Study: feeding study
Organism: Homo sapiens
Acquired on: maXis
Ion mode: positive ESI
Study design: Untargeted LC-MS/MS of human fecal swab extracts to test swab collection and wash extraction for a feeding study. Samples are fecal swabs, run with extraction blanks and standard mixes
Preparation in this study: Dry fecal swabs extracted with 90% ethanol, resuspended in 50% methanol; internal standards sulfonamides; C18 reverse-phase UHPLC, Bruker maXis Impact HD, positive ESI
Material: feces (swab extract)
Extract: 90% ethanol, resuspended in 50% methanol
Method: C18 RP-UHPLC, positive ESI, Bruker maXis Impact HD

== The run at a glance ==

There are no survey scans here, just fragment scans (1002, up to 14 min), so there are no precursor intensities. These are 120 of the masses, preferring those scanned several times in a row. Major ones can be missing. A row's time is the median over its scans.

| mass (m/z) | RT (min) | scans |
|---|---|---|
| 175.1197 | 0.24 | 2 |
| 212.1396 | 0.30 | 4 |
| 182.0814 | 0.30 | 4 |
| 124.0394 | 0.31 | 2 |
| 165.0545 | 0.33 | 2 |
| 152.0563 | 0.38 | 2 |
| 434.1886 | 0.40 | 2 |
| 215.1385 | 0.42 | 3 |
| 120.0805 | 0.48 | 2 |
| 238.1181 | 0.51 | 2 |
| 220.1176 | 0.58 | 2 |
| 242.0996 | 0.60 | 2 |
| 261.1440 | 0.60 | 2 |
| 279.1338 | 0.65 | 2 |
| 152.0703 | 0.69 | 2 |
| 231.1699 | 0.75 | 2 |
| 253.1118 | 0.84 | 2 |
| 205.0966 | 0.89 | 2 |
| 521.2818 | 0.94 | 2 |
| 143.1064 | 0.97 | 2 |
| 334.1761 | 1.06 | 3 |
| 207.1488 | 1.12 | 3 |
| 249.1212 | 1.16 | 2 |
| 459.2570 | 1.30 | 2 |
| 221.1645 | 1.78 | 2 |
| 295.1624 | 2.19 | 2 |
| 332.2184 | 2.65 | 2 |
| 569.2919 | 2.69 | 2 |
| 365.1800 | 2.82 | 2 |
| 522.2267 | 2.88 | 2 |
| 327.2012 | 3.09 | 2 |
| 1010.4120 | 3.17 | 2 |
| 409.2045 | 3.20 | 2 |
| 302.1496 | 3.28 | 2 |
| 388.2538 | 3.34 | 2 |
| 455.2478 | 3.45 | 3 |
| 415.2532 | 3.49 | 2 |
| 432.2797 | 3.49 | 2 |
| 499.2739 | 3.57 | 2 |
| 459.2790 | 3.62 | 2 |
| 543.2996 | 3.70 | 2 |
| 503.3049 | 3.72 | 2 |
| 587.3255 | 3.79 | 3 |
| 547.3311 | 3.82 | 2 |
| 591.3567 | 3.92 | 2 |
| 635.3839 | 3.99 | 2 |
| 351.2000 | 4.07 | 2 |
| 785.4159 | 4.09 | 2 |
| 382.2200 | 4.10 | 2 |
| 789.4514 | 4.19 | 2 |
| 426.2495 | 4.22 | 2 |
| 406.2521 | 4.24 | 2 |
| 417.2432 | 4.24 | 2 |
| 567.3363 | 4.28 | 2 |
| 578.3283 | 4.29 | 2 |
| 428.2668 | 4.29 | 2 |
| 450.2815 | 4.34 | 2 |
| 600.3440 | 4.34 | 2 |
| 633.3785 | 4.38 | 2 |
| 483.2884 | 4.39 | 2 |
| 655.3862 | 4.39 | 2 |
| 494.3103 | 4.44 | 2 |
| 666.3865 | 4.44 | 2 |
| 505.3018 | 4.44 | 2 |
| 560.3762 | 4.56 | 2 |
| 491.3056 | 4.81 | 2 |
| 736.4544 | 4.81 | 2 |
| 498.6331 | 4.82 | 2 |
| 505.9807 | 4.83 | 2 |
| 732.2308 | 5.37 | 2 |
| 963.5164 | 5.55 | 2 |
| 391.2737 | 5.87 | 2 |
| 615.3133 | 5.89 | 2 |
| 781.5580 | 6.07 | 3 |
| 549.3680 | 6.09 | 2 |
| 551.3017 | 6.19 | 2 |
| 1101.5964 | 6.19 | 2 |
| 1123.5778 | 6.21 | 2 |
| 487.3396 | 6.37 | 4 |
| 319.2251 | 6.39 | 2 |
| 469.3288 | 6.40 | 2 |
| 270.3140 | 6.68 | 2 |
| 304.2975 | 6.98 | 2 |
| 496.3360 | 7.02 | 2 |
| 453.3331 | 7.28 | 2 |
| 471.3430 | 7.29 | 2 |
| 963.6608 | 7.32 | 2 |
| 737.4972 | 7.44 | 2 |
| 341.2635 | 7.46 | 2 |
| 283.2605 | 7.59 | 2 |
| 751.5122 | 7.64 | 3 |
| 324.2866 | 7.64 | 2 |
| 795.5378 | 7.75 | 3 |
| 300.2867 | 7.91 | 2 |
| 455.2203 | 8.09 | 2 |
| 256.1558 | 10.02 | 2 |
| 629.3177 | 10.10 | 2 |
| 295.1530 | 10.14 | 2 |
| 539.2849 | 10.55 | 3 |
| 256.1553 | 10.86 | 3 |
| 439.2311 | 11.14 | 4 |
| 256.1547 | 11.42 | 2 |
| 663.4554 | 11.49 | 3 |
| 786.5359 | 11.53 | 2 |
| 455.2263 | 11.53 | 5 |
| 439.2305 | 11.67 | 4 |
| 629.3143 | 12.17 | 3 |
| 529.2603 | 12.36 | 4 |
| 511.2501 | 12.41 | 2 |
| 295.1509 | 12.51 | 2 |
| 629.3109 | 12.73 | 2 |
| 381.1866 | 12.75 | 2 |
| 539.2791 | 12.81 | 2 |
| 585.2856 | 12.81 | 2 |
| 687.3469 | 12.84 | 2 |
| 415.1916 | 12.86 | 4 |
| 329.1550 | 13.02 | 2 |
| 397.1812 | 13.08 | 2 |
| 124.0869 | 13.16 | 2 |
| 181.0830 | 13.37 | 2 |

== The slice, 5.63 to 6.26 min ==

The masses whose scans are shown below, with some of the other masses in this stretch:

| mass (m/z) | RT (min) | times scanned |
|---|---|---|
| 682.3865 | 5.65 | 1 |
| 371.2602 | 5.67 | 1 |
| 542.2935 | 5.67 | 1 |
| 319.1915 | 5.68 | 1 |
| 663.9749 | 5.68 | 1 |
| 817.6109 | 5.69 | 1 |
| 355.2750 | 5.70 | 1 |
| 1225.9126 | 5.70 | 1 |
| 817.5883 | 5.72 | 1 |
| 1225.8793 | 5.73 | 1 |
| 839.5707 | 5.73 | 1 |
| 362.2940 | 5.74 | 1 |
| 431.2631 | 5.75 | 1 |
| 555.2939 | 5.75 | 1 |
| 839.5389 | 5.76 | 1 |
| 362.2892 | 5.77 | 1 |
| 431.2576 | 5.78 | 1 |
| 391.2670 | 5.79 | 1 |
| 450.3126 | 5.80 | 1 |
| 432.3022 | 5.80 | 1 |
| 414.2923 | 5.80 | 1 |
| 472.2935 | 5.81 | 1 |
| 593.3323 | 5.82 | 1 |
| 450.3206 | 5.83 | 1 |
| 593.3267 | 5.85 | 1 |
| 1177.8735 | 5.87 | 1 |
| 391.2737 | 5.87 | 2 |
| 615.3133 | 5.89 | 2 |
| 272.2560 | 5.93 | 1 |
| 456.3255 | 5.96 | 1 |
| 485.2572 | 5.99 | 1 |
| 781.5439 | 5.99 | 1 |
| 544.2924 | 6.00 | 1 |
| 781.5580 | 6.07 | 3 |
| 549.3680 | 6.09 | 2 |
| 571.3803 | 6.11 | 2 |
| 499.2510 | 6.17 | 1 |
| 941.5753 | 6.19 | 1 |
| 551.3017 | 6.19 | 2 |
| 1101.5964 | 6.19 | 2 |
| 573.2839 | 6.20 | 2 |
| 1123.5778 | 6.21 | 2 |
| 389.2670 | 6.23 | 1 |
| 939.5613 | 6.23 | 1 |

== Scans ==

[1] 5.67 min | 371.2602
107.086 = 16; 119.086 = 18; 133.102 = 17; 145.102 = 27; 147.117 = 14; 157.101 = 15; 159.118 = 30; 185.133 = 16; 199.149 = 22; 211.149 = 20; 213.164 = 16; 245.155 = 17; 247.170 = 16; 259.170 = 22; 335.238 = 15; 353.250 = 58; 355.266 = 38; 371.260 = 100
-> Composition C24H35O3+; not identified further.
Peak assignments: 371.260 C24H35O3+ (precursor); 353.250 C24H33O2+ (H2O lost); 335.238 C24H31O+ (2 H2O lost); 259.170 C17H23O2+; 247.170 C16H23O2+; 245.155 C16H21O2+; 213.164 C16H21+; 211.149 C16H19+; 199.149 C15H19+; 185.133 C14H17+; 159.118 C12H15+; 157.101 C12H13+; 147.117 C11H15+; 145.102 C11H13+; 133.102 C10H13+; 119.086 C9H11+; 107.086 C8H11+

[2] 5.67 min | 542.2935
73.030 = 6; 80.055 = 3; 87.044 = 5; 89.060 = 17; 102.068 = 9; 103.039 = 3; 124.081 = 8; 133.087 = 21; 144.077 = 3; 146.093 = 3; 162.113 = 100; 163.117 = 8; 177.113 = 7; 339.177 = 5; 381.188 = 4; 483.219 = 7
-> Fragments with one fitting formula: 89.060 C4H9O2+, 73.030 C3H5O2+. Commonly read as 89.060 (polyethylene glycol unit), though other structures fit.

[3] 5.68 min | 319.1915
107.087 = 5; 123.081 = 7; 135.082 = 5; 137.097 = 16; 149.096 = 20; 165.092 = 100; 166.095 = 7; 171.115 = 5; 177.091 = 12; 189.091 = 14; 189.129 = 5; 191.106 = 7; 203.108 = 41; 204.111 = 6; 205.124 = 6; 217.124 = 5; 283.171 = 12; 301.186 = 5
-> C19H27O4+; most likely C19H26O4 as [M+H]+. No structure assigned.
Peak assignments: 283.171 C19H23O2+ (2 H2O lost); 205.124 C13H17O2+; 203.108 C13H15O2+; 191.106 C12H15O2+; 189.129 C13H17O+; 189.091 C12H13O2+; 177.091 C11H13O2+; 171.115 C13H15+; 165.092 C10H13O2+; 149.096 C10H13O+; 123.081 C8H11O+

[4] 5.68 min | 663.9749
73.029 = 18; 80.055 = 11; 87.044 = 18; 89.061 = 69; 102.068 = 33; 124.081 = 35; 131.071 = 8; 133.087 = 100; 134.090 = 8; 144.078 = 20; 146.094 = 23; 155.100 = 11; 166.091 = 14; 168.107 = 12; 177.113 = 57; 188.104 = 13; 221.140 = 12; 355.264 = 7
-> Fragments with one fitting formula: 89.061 C4H9O2+, 87.044 C4H7O2+, 73.029 C3H5O2+. Commonly read as 89.061 (polyethylene glycol unit), though other structures fit.

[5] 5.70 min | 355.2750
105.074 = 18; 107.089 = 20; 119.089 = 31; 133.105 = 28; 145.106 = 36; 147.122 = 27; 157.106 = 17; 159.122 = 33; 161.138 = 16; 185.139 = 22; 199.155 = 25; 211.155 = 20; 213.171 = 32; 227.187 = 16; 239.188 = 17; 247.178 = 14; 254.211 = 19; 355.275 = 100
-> No annotation.

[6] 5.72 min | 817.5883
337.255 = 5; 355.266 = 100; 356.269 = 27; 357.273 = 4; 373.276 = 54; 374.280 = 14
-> Composition C48H81O10+; not identified further.
Peak assignments: 373.276 C24H37O3+; 355.266 C24H35O2+

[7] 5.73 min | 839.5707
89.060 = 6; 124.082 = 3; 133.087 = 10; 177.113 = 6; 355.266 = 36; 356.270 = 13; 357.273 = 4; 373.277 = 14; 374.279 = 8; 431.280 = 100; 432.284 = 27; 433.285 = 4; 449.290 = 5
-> Composition C48H80NaO10+; not identified further. Class: Steroids and steroid derivatives.
Peak assignments: 431.280 C26H39O5+

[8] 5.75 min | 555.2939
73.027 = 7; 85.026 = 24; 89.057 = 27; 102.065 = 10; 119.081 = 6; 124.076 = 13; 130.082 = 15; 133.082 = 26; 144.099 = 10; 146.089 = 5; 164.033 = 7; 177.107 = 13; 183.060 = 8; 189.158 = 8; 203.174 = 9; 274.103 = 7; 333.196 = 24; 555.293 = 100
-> Fragments with one fitting formula: 73.027 C3H5O2+.

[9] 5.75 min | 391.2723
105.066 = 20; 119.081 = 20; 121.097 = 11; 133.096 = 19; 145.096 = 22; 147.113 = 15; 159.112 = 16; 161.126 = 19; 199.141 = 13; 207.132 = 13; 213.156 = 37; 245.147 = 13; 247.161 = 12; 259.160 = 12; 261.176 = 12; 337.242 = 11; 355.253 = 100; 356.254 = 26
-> Neutral losses: 2 H2O to 355.253, 3 H2O to 337.242.

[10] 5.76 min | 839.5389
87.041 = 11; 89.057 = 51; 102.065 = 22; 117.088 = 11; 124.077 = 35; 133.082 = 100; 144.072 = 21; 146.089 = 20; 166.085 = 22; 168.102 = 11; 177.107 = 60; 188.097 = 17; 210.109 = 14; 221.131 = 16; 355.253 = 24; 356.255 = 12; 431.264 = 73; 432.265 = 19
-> Fragments with one fitting formula: 124.077 C7H10NO+.

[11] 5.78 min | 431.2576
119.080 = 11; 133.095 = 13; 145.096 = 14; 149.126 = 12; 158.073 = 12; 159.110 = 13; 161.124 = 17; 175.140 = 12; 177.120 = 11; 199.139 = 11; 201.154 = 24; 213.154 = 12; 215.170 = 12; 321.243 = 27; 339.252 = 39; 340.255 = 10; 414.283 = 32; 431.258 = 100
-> Fragments with one fitting formula: 149.126 C6H17N2O2+.

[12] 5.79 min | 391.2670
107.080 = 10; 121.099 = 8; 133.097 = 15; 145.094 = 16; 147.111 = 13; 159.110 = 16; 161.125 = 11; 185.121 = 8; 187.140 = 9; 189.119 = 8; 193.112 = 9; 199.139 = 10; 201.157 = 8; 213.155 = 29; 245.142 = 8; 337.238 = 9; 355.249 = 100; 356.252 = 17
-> Fragments with one fitting formula: 147.111 C6H15N2O2+.

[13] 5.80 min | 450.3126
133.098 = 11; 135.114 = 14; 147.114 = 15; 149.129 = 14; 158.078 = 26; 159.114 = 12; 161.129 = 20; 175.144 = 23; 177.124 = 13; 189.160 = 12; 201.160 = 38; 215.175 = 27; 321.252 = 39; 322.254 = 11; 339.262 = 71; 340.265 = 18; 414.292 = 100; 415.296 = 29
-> Neutral losses: 2 H2O to 414.292.

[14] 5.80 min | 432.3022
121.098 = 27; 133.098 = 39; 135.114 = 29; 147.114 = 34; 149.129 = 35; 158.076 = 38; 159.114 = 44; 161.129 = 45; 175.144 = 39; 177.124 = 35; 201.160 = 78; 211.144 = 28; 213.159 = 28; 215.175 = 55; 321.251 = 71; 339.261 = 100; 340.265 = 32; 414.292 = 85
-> Neutral losses: H2O to 414.292.

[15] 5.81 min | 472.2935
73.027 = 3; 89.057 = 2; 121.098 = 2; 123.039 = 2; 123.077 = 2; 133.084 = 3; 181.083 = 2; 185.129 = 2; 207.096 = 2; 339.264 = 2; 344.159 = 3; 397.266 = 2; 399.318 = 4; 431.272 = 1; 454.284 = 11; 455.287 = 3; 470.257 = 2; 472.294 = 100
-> Neutral losses: H2O to 454.284. Fragments with one fitting formula: 73.027 C3H5O2+.

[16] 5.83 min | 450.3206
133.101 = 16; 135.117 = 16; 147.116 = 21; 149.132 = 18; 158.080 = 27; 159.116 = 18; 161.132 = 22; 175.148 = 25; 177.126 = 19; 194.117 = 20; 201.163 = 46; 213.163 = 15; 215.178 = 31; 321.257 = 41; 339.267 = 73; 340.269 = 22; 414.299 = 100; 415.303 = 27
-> Level 2: Glycoursodeoxycholic acid | C26H43NO5 | [M+H]+ | CC(CCC(=O)NCC(=O)O)C1CCC2C3C(O)CC4CC(O)CCC4(C)C3CCC12C Alternative with the same formula: glycodeoxycholic acid (CC(CCC(=O)NCC(=O)O)C1CCC2C3CCC4CC(O)CCC4(C)C3CC(O)C12C).
Peak assignments: 414.299 C26H40NO3+ (2 H2O lost); 339.267 C24H35O+; 321.257 C24H33+; 215.178 C16H23+; 213.163 C16H21+; 201.163 C15H21+; 177.126 C12H17O+; 175.148 C13H19+; 161.132 C12H17+; 159.116 C12H15+; 158.080 C7H12NO3+; 149.132 C11H17+; 147.116 C11H15+; 135.117 C10H15+; 133.101 C10H13+

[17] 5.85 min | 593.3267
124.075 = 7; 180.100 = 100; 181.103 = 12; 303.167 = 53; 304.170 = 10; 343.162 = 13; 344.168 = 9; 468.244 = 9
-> [M+H]+ of C33H44N4O6; best candidate, uncertain: Urobilinogen, CCC1=C(C)C(Cc2[nH]c(Cc3[nH]c(CC4NC(=O)C(C)=C4CC)c(C)c3CCC(=O)O)c(CCC(=O)O)c2C)NC1=O. Class: Tetrapyrroles and derivatives. A better scan would help confirm this.
Possible structures for C33H44N4O6 [M+H]+ (probability): 56% Urobilinogen, CCC1=C(C)C(Cc2[nH]c(Cc3[nH]c(CC4NC(=O)C(C)=C4CC)c(C)c3CCC(=O)O)c(CCC(=O)O)c2C)NC1=O; 5% CCC1=C(C)C(Cc2[nH]c(Cc3[nH]c(CC4NC(=O)C(CC)=C4C)c(C)c3CCC(=O)O)c(CCC(=O)O)c2C)NC1=O; 39% none of these
Peak assignments: 468.244 C26H34N3O5+; 124.075 C7H10NO+

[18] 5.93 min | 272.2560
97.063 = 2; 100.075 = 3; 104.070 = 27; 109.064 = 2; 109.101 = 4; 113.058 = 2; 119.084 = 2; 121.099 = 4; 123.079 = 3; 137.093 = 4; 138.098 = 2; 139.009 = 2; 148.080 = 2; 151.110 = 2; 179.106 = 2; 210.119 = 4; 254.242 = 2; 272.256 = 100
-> C16H34NO2+; most likely C16H33NO2 as [M+H]+. No structure assigned.
Possible structures (probability): 47% 2-(Dodecyldimethylammonio)acetate, CCCCCCCCCCCC[N+](C)(C)CC(=O)[O-] as [M+H]+; 4% Dodecyl methacrylate, C=C(C)C(=O)OCCCCCCCCCCCC as [M+NH4]+; 49% none of these
Peak assignments: 272.256 C16H34NO2+ (precursor); 123.079 C8H11O+; 121.099 C9H13+; 119.084 C9H11+; 113.058 C6H9O2+; 109.101 C8H13+; 109.064 C7H9O+; 104.070 C4H10NO2+; 100.075 C5H10NO+; 97.063 C6H9O+

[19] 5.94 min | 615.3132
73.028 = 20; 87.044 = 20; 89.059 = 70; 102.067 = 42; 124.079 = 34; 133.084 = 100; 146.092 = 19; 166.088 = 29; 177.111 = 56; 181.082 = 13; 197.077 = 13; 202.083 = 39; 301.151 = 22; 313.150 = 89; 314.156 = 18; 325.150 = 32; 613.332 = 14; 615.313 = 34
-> Comes out with scan 17, and together they fit one molecule, C33H44N4O6, as [M+H]+ there and [M+Na]+ here. [M+Na]+ of C33H44N4O6; best candidate, uncertain: Urobilinogen, CCC1=C(C)C(Cc2[nH]c(Cc3[nH]c(CC4NC(=O)C(C)=C4CC)c(C)c3CCC(=O)O)c(CCC(=O)O)c2C)NC1=O.
Possible structures for C33H44N4O6 [M+Na]+ (probability): 52% Urobilinogen, CCC1=C(C)C(Cc2[nH]c(Cc3[nH]c(CC4NC(=O)C(C)=C4CC)c(C)c3CCC(=O)O)c(CCC(=O)O)c2C)NC1=O; 10% CCC1=C(C)C(Cc2[nH]c(Cc3[nH]c(CC4NC(=O)C(CC)=C4C)c(C)c3CCC(=O)O)c(CCC(=O)O)c2C)NC1=O; 38% none of these
Peak assignments: 615.313 C33H44N4NaO6+ (precursor); 87.044 C4H7O2+; 73.028 C3H5O2+

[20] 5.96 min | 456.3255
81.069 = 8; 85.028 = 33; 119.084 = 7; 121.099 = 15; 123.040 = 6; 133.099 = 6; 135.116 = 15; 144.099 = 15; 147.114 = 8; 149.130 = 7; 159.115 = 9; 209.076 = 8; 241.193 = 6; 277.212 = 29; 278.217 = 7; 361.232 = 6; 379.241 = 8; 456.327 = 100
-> Best ion formula, uncertain: C25H46NO6+. The call may need more than this one scan.

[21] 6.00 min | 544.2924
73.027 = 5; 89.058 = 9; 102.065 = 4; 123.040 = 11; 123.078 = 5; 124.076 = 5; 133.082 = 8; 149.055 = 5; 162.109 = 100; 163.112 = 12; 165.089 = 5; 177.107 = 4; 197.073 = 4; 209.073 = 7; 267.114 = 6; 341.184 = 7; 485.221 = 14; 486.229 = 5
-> Best ion formula, uncertain: C24H42N5O9+. The call may need more than this one scan.
Peak assignments: 485.221 C21H33N4O9+ (C3H9N lost); 341.184 C15H25N4O5+; 149.055 C4H9N2O4+; 124.076 C7H10NO+; 123.078 C3H11N2O3+; 123.040 C2H7N2O4+; 102.065 C3H8N3O+; 89.058 C4H9O2+

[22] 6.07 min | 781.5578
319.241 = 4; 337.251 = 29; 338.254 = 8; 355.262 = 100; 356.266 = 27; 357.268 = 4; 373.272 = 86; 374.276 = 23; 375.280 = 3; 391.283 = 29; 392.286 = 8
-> Composition C48H77O8+; not identified further. Class: Steroids and steroid derivatives.
Peak assignments: 391.283 C24H39O4+; 373.272 C24H37O3+; 355.262 C24H35O2+; 337.251 C24H33O+

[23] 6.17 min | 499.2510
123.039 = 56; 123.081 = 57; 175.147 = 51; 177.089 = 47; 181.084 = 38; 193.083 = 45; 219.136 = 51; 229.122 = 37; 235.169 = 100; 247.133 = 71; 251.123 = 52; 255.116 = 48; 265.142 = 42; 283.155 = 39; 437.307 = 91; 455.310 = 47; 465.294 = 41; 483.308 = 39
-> Neutral losses: C12H20O10 to 175.147.

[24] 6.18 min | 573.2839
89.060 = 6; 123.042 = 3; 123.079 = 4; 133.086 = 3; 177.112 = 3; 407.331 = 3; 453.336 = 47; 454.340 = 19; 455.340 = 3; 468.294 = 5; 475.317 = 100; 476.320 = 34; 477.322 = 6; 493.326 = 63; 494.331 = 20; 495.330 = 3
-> C30H46NaO7S+; most likely C30H46O7S as [M+Na]+. No structure assigned. A better scan would help confirm this.
Peak assignments: 493.326 C30H46NaO4+ (SO3 lost); 475.317 C30H44NaO3+ (H2O4S lost); 453.336 C28H46NaO3+

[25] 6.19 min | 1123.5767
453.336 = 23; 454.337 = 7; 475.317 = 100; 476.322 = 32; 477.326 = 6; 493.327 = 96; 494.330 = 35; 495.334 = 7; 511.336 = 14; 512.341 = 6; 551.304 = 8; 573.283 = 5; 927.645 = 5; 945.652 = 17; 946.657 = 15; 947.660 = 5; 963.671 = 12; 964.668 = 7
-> C60H92NaO14S2+; most likely C30H46O7S as [2M+Na]+. No structure assigned. Another ion of the same compound would help confirm this.
Peak assignments: 945.652 C58H89O10+

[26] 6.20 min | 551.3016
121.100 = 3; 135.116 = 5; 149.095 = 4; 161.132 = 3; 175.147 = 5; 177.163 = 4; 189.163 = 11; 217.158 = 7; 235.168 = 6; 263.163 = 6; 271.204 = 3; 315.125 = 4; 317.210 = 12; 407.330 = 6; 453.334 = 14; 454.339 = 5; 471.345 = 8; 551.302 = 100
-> Comes out with scan 25, and together they fit one molecule, C30H46O7S, as [2M+Na]+ there and [M+H]+ here. That would make the ion C30H47O7S+.
Possible structures for C30H46O7S [M+H]+ (probability): 21% CC1(C(=O)O)CCC2(C)CCC3(C)C(=CC(=O)C4C5(C)CCC(OS(=O)(=O)O)C(C)(C)C5CCC43C)C2C1 (in silico); 79% none of these
Peak assignments: 551.302 C30H47O7S+ (precursor); 471.345 C30H47O4+ (SO3 lost); 453.334 C30H45O3+ (H2O4S lost); 317.210 C20H29O3+; 271.204 C19H27O+; 263.163 C16H23O3+; 235.168 C15H23O2+; 217.158 C15H21O+; 189.163 C14H21+; 177.163 C13H21+; 175.147 C13H19+; 161.132 C12H17+; 149.095 C10H13O+; 135.116 C10H15+; 121.100 C9H13+

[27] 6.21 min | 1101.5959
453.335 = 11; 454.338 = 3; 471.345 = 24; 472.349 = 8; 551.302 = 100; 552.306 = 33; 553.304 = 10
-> Elutes with scan 25, and the two masses fit one molecule, C30H46O7S, as [2M+Na]+ there and [2M+H]+ here. So this ion is probably C60H93O14S2+.

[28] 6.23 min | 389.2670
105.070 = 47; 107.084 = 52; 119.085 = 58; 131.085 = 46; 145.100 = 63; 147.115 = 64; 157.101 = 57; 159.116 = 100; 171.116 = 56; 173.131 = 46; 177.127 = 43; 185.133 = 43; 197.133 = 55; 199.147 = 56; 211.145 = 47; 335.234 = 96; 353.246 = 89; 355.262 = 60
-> Composition C24H37O4+; not identified further.
Peak assignments: 353.246 C24H33O2+ (2 H2O lost); 335.234 C24H31O+ (3 H2O lost); 211.145 C16H19+; 199.147 C15H19+; 197.133 C15H17+; 185.133 C14H17+; 177.127 C12H17O+; 173.131 C13H17+; 171.116 C13H15+; 159.116 C12H15+; 157.101 C12H13+; 147.115 C11H15+; 145.100 C11H13+; 131.085 C10H11+; 119.085 C9H11+; 107.084 C8H11+; 105.070 C8H9+

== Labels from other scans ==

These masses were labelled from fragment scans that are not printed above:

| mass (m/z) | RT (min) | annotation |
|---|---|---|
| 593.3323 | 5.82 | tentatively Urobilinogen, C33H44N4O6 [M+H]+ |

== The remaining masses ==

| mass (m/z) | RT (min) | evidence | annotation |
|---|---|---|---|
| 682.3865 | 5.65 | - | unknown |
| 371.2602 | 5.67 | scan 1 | C24H35O3+ |
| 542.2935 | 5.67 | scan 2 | unknown |
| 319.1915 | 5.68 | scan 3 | probably C19H26O4 [M+H]+ |
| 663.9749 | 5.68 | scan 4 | unknown |
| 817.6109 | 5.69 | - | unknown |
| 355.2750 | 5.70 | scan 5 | unknown |
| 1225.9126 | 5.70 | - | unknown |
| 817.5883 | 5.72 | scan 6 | C48H81O10+ |
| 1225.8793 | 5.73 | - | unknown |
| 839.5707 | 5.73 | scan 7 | C48H80NaO10+ |
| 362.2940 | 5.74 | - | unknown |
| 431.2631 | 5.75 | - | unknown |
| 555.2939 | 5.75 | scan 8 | unknown |
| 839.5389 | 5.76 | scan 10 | unknown |
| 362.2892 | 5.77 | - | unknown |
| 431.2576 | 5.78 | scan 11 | unknown |
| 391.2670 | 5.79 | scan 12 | unknown |
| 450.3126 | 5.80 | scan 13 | unknown |
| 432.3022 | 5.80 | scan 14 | unknown |
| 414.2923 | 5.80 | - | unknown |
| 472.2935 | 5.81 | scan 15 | unknown |
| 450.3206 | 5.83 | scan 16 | putatively Glycoursodeoxycholic acid or an isomer, C26H43NO5 [M+H]+ |
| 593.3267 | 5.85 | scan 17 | tentatively Urobilinogen, C33H44N4O6 [M+H]+ |
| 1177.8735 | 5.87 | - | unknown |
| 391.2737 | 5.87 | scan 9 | unknown |
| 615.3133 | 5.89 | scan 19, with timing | probably [M+Na]+ of the molecule that gives 593.3267 (tentatively Urobilinogen) |
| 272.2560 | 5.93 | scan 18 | probably C16H33NO2 [M+H]+ |
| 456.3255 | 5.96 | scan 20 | tentatively C25H46NO6+ |
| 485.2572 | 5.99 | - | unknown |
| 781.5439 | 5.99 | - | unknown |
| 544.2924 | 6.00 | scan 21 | tentatively C24H42N5O9+ |
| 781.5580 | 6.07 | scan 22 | C48H77O8+ |
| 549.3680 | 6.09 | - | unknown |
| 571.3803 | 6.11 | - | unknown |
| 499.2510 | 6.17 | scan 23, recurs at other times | unknown (perhaps background, or a peak's tail) |
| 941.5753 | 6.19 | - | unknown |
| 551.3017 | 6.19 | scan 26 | probably C30H46O7S [M+H]+ |
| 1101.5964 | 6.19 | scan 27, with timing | probably [2M+H]+ of the molecule that gives 551.3017 (C30H46O7S) |
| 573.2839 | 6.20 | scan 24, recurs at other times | probably C30H46O7S [M+Na]+ (perhaps background, or a peak's tail) |
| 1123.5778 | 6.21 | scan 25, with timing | probably [2M+Na]+ of the molecule that gives 551.3017 (C30H46O7S) |
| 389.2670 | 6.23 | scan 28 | C24H37O4+ |
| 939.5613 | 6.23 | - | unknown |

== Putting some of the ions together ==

- At 5.85 min, 2 masses probably come from one molecule, tentatively Urobilinogen (C33H44N4O6): 593.3267 [M+H]+ and 615.3133 [M+Na]+.
- At 6.19 min, 3 masses probably come from one molecule, C30H46O7S: 551.3017 [M+H]+, 1101.5964 [2M+H]+ and 1123.5778 [2M+Na]+.